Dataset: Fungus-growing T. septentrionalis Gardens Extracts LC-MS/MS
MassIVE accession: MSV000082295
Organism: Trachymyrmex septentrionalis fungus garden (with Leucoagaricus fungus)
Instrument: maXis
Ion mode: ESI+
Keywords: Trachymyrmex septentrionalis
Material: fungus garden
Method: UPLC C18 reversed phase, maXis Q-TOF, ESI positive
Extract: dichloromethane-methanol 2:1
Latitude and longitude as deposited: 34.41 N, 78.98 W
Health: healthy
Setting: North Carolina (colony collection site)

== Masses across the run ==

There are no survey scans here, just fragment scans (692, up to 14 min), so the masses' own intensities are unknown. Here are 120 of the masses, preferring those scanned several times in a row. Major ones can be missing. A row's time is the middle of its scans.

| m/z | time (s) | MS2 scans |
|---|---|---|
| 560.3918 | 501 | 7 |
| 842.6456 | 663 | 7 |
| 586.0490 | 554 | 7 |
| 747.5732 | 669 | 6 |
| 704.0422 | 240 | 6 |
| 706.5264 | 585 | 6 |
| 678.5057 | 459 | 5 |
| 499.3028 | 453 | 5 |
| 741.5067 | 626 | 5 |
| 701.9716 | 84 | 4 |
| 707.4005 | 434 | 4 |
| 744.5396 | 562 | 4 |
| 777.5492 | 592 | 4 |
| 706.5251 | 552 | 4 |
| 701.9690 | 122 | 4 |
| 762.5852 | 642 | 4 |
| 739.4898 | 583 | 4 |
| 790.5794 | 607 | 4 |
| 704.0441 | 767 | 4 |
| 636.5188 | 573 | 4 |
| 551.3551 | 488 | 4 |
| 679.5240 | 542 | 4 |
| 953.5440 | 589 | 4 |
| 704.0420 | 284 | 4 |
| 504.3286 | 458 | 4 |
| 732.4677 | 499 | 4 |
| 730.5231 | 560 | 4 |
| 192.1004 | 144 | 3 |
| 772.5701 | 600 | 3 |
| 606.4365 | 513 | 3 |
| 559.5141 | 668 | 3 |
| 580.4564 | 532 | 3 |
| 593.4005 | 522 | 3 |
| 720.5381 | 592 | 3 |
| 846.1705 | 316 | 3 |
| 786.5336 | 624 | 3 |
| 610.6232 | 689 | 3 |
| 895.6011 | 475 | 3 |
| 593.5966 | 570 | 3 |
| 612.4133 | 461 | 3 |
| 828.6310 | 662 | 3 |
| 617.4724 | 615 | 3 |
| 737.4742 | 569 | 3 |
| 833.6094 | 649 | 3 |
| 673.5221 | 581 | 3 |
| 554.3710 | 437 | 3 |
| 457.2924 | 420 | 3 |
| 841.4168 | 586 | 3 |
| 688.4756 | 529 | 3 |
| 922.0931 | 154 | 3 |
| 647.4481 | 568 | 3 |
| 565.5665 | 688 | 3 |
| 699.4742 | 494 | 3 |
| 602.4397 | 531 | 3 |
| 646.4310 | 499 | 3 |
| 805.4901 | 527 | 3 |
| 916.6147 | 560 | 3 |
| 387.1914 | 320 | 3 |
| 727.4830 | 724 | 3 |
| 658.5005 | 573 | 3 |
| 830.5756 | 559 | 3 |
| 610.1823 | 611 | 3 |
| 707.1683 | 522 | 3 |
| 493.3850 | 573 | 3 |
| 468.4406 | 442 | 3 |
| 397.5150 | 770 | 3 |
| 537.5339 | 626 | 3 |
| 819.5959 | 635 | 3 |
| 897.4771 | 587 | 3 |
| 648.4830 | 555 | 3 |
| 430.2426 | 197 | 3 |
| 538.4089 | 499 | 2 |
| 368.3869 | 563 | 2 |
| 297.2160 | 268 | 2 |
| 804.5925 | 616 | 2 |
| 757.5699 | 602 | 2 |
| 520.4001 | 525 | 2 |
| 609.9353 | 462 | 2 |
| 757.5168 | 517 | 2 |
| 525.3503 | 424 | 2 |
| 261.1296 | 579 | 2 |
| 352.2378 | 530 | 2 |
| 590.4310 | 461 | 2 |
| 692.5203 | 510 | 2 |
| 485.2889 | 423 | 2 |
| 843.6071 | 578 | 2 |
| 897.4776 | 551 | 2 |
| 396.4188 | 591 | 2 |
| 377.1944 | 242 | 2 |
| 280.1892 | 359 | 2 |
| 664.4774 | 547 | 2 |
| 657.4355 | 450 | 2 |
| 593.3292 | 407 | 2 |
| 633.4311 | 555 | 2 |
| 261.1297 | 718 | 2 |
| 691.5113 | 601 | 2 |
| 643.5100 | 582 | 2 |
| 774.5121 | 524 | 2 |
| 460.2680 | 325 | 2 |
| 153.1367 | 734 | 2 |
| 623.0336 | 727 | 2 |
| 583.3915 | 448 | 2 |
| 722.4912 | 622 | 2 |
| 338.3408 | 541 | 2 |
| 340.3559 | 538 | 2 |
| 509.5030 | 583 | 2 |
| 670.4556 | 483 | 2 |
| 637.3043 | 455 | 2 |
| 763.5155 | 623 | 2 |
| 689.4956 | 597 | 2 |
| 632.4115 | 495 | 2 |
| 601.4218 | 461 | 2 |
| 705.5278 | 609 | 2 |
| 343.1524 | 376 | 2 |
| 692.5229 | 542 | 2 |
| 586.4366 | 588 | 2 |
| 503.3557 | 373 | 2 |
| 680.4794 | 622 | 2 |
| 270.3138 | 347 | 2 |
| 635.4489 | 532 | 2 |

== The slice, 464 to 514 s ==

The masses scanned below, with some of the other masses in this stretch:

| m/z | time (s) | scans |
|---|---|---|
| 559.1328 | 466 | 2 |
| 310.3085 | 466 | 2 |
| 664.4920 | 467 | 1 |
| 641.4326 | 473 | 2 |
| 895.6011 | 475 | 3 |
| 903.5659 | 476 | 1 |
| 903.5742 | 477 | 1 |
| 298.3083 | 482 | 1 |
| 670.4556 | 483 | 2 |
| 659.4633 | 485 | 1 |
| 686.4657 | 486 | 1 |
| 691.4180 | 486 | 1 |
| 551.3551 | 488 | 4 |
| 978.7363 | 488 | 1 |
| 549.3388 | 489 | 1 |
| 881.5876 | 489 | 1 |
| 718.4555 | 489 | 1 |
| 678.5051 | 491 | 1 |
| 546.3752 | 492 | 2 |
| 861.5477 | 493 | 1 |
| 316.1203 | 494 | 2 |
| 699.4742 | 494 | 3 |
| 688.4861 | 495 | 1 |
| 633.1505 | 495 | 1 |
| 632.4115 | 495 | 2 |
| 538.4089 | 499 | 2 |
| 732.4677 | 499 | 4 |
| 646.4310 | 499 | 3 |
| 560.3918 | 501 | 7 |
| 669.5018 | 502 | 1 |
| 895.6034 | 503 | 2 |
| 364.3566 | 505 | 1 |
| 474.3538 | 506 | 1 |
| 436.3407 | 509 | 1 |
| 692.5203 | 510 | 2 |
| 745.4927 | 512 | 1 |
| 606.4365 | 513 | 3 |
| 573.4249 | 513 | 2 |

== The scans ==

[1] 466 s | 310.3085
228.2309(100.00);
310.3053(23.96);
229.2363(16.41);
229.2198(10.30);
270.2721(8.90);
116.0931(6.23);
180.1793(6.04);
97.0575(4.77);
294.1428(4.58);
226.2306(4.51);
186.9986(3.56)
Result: Likely formula C20H39NO ([M+H]+, ion C20H40NO+). This scan alone may not settle the call.
Assigned peaks: 228.2309 C14H30NO+ (C6H10 lost)
Structure candidates for C20H39NO [M+H]+, most likely first: 0.42 N-cyclohexyltetradecanamide, CCCCCCCCCCCCCC(=O)NC1CCCCC1; 0.58 something else

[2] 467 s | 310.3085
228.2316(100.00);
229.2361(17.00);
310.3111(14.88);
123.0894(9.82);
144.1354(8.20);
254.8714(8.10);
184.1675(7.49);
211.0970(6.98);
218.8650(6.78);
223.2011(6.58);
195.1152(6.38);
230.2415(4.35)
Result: Likely formula C20H39NO ([M+H]+, ion C20H40NO+). This scan alone may not settle the call.
Assigned peaks: 228.2316 C14H30NO+ (C6H10 lost); 310.3111 C20H40NO+ (precursor)
Structure candidates for C20H39NO [M+H]+, most likely first: 0.42 N-cyclohexyltetradecanamide, CCCCCCCCCCCCCC(=O)NC1CCCCC1; 0.58 something else

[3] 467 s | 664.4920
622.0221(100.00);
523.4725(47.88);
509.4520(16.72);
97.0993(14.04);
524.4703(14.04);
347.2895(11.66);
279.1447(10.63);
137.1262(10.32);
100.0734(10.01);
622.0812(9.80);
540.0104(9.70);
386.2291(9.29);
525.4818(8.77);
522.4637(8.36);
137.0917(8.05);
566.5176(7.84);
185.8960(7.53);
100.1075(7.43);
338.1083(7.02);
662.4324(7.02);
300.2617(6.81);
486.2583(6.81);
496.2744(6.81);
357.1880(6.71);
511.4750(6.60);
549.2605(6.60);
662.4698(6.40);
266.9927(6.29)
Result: phosphatidylethanolamine; PE 30:0; C35H70NO8P; [M+H]+. Sum composition; the individual chains are not resolved.
Assigned peaks: 386.2291 C16H37NO7P+; 511.4750 C32H63O4+; 522.4637 C29H65NO4P+; 523.4725 C33H63O4+; 524.4703 C32H62NO4+; 566.5176 C35H68NO4+ (H3PO4 lost)

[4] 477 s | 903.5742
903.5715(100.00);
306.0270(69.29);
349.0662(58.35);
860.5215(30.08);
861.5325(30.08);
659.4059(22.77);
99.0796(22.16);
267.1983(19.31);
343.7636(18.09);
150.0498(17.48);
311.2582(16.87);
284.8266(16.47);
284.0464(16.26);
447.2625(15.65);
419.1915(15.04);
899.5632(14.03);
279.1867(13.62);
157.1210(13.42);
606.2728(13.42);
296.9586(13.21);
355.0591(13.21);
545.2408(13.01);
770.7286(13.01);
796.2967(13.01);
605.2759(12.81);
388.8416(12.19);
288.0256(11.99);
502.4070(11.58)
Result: Tentative composition C56H80NaO8+. This ion alone may not settle the call.
Assigned peaks: 99.0796 C6H11O+; 860.5215 C53H73NaO8+•; 861.5325 C53H74NaO8+ (C3H6 lost); 903.5715 C56H80NaO8+ (precursor)

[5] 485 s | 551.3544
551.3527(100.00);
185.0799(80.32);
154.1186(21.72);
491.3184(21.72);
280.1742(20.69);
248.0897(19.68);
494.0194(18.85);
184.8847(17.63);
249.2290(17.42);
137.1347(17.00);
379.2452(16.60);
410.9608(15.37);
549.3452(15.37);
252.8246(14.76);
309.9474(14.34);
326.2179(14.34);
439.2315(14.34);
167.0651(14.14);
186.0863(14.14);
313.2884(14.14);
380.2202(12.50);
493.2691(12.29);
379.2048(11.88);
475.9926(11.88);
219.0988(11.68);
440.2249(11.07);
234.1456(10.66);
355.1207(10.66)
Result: Tentative composition C29H52NaO8+. This scan alone may not settle the call.

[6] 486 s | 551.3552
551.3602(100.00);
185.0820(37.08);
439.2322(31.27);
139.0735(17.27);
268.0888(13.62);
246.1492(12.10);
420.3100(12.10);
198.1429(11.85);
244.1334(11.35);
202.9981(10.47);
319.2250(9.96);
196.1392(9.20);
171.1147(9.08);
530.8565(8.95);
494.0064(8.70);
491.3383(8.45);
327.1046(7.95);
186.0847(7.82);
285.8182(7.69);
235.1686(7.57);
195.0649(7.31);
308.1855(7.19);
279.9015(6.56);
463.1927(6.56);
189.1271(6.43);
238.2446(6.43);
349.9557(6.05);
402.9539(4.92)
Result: Likely formula C29H52O8 ([M+Na]+, ion C29H52NaO8+). This scan alone may not settle the call.
Assigned peaks: 139.0735 C6H12NaO2+; 185.0820 C9H13O4+; 189.1271 C13H17O+; 195.0649 C10H11O4+; 327.1046 C13H20NaO8+; 439.2322 C21H36NaO8+; 551.3602 C29H52NaO8+ (precursor)

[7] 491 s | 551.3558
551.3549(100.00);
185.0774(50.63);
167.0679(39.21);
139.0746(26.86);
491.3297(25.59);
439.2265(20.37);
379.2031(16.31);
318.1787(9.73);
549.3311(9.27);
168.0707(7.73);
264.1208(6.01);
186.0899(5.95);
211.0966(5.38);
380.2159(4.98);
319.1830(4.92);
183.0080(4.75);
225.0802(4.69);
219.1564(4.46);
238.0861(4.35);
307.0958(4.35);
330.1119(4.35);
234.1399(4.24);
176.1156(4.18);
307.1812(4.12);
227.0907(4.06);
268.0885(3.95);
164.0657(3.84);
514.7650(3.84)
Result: Likely formula C29H52O8 ([M+Na]+, ion C29H52NaO8+).
Assigned peaks: 139.0746 C8H11O2+; 167.0679 C7H12NaO3+; 185.0774 C7H14NaO4+; 211.0966 C11H15O4+; 318.1787 C17H27NaO4+•; 551.3549 C29H52NaO8+ (precursor)

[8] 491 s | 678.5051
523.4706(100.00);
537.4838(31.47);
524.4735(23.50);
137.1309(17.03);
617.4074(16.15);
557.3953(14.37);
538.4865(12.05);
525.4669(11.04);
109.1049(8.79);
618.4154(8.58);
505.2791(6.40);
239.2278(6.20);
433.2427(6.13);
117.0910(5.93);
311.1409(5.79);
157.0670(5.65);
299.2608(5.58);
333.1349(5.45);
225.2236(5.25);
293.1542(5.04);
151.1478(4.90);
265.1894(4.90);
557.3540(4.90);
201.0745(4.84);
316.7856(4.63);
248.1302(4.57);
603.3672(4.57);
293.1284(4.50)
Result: phosphatidylethanolamine; PE 31:0; C36H72NO8P; [M+H]+.
Assigned peaks: 117.0910 C6H13O2+; 151.1478 C11H19+; 201.0745 C9H13O5+; 248.1302 C14H18NO3+; 293.1284 C16H22O3P+; 293.1542 C20H21O2+; 523.4706 C33H63O4+

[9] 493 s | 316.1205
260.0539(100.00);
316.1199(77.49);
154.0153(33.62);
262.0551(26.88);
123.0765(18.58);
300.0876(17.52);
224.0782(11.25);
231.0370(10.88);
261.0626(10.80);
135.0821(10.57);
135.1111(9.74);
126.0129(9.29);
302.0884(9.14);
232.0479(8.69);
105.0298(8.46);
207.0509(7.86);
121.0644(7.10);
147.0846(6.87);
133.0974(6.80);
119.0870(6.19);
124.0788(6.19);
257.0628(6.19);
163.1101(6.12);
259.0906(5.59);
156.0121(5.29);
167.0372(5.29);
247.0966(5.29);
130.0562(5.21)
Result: Composition C17H19ClN3O+; not identified further. Much of the strong signal is not assigned to this ion.

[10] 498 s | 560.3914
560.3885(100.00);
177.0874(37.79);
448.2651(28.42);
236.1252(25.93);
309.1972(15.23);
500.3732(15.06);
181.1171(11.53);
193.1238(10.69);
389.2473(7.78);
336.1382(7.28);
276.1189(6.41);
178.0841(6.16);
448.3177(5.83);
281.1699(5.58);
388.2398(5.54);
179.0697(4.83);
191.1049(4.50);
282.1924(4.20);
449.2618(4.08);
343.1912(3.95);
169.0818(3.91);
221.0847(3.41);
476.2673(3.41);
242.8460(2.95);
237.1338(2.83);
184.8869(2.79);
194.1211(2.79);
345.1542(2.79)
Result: Likely formula C31H55NO6 ([M+Na]+, ion C31H55NNaO6+). This scan alone may not settle the call.
Assigned peaks: 177.0874 C9H14NaO2+; 178.0841 C8H13NNaO2+; 179.0697 C10H11O3+; 191.1049 C10H16NaO2+; 193.1238 C12H17O2+; 236.1252 C11H19NNaO3+; 237.1338 C10H21O6+; 276.1189 C13H19NNaO4+; 282.1924 C12H28NO6+; 448.2651 C23H39NNaO6+; 560.3885 C31H55NNaO6+ (precursor)

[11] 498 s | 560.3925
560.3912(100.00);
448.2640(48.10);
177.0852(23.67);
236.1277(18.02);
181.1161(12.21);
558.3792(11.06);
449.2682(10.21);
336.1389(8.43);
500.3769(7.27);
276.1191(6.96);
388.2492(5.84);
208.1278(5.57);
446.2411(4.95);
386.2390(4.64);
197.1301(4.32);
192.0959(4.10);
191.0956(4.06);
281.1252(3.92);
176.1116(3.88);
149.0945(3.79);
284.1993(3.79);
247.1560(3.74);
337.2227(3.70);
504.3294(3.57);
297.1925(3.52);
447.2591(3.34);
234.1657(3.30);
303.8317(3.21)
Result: Likely formula C31H55NO6 ([M+Na]+, ion C31H55NNaO6+). This scan alone may not settle the call.
Assigned peaks: 149.0945 C8H14NaO+; 247.1560 C12H23O5+; 276.1191 C13H19NNaO4+; 388.2492 C21H35NNaO4+; 448.2640 C23H39NNaO6+; 500.3769 C31H50NO4+; 504.3294 C27H47NNaO6+ (C4H8 lost); 560.3912 C31H55NNaO6+ (precursor)

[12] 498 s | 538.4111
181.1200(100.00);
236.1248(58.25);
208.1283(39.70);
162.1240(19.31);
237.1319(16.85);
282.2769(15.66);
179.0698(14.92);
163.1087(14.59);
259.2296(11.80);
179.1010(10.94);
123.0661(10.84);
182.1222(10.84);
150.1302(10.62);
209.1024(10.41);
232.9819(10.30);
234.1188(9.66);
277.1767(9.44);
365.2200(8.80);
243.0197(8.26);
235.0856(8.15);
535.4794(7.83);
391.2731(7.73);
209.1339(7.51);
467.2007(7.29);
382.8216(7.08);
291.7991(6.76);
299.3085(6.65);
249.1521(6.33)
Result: Appears at about the same time as scan 10, and together they fit one molecule, C31H55NO6, as [M+Na]+ there and [M+H]+ here. The ion is then C31H56NO6+.

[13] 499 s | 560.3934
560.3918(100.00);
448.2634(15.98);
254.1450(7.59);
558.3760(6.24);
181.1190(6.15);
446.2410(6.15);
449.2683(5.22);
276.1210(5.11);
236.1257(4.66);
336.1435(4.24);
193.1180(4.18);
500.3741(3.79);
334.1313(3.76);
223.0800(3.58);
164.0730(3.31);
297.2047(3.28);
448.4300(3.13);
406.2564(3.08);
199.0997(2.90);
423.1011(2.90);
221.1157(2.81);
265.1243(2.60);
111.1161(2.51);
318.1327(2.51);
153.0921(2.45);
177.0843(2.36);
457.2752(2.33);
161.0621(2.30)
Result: Likely formula C31H55NO6 ([M+Na]+, ion C31H55NNaO6+). This scan alone may not settle the call.
Assigned peaks: 111.1161 C8H15+; 153.0921 C9H13O2+; 181.1190 C9H18NaO2+; 199.0997 C13H13NO+•; 236.1257 C11H19NNaO3+; 265.1243 C18H17O2+; 276.1210 C13H19NNaO4+; 318.1327 C15H21NNaO5+; 336.1435 C15H23NNaO6+; 560.3918 C31H55NNaO6+ (precursor)

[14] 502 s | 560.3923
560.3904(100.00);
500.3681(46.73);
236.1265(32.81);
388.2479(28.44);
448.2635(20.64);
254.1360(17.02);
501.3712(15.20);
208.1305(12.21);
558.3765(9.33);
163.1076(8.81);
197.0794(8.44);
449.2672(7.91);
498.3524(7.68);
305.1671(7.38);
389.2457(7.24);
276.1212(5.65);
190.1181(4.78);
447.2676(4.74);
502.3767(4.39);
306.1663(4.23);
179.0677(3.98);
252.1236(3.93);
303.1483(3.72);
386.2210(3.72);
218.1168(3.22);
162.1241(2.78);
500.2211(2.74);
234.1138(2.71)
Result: Likely formula C31H55NO6 ([M+Na]+, ion C31H55NNaO6+).
Assigned peaks: 179.0677 C8H12NaO3+; 208.1305 C10H19NNaO2+; 234.1138 C13H16NO3+; 252.1236 C13H18NO4+; 254.1360 C11H21NNaO4+; 306.1663 C15H25NNaO4+; 388.2479 C21H35NNaO4+; 498.3524 C29H49NNaO4+ (C2H6O2 lost); 500.3681 C29H51NNaO4+ (C2H4O2 lost); 560.3904 C31H55NNaO6+ (precursor)

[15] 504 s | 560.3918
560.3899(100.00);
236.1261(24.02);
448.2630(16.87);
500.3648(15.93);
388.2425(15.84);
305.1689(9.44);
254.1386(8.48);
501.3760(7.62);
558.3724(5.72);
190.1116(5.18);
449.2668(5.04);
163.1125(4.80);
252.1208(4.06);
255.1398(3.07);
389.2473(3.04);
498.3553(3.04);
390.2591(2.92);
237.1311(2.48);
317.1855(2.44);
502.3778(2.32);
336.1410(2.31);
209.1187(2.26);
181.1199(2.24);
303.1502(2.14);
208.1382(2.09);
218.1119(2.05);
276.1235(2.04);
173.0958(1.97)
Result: Composition C31H55NNaO6+; not identified further. This scan alone may not settle the call.

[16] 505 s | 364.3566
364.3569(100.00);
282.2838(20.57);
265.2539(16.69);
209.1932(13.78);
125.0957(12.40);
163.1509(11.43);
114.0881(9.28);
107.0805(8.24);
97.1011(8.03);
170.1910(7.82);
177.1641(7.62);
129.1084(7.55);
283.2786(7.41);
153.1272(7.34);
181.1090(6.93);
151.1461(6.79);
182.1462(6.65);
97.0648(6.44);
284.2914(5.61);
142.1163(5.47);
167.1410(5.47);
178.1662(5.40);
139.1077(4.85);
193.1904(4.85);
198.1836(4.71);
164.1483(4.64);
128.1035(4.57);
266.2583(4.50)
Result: By mass alone: 170.1910 C11H24N+, 107.0805 C3H11N2O2+, 97.1011 C7H13+.

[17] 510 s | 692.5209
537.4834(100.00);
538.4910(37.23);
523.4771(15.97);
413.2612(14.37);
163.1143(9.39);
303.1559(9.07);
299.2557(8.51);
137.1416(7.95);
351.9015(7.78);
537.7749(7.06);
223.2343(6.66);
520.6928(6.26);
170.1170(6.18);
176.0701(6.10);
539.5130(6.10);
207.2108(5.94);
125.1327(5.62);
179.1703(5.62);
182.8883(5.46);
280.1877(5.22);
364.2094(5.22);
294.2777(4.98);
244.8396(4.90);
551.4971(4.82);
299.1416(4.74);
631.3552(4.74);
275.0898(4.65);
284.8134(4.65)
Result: Composition C37H75NO8P+; not identified further. Class: Glycerophospholipids.
Assigned peaks: 125.1327 C9H17+; 170.1170 C9H16NO2+; 176.0701 C10H10NO2+; 207.2108 C15H27+; 294.2777 C19H36NO+; 303.1559 C11H28O7P+; 523.4771 C36H61NO+•

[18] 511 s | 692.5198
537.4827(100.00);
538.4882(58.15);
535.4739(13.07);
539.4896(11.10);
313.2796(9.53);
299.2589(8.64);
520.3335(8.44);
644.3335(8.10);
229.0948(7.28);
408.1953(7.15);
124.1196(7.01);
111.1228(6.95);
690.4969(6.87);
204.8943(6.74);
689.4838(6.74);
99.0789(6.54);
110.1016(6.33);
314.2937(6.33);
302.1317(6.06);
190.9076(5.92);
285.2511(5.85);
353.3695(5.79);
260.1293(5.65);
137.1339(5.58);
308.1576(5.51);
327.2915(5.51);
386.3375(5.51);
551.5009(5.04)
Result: Likely formula C37H71O8P ([M+NH4]+, ion C37H75NO8P+). Class: Glycerophospholipids.
Assigned peaks: 260.1293 C15H18NO3+; 299.2589 C18H35O3+; 327.2915 C20H39O3+; 535.4739 C34H63O4+; 551.5009 C35H67O4+

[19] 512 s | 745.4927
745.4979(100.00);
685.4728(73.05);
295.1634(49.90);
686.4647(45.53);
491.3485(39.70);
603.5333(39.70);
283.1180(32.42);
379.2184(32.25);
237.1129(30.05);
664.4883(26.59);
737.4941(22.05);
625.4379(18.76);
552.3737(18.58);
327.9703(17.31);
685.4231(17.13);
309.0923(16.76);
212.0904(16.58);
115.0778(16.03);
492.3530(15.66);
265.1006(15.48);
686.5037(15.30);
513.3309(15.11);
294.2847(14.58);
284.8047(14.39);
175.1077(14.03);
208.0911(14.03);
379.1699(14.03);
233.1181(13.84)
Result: Losses from the precursor: C2H4O2 to 685.4728.

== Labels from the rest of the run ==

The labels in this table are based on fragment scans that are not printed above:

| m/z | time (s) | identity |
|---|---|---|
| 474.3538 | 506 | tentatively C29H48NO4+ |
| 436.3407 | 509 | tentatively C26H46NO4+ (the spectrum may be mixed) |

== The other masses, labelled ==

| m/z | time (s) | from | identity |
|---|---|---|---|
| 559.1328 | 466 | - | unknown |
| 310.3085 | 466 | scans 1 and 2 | probably C20H39NO [M+H]+ |
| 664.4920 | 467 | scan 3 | PE 30:0, C35H70NO8P [M+H]+ |
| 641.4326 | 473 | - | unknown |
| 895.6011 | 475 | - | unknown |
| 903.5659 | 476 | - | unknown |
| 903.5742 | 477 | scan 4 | tentatively C56H80NaO8+ |
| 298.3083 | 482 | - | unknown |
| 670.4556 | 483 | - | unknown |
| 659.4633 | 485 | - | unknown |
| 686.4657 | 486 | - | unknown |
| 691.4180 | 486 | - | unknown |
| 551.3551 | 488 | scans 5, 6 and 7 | probably C29H52O8 [M+Na]+ |
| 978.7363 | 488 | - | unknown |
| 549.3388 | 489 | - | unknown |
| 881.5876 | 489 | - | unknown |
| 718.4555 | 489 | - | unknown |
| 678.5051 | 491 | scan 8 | PE 31:0, C36H72NO8P [M+H]+ |
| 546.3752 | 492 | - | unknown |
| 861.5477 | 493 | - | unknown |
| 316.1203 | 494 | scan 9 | probably C17H19ClN3O+ (the spectrum may be mixed) |
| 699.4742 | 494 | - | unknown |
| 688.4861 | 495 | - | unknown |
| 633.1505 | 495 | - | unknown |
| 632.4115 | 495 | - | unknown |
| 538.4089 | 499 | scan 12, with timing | probably [M+H]+ of the molecule that gives 560.3918 (C31H55NO6) |
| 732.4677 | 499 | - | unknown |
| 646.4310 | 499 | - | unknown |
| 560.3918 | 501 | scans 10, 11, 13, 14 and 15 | probably C31H55NO6 [M+Na]+ |
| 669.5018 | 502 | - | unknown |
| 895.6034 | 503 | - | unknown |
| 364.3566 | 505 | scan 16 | unknown |
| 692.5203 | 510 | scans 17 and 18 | probably C37H71O8P [M+NH4]+ |
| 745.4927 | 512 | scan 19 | unknown |
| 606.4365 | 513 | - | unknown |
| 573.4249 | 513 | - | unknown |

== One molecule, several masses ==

- At 501 s, 2 masses probably come from one molecule, C31H55NO6: 560.3918 [M+Na]+ and 538.4089 [M+H]+.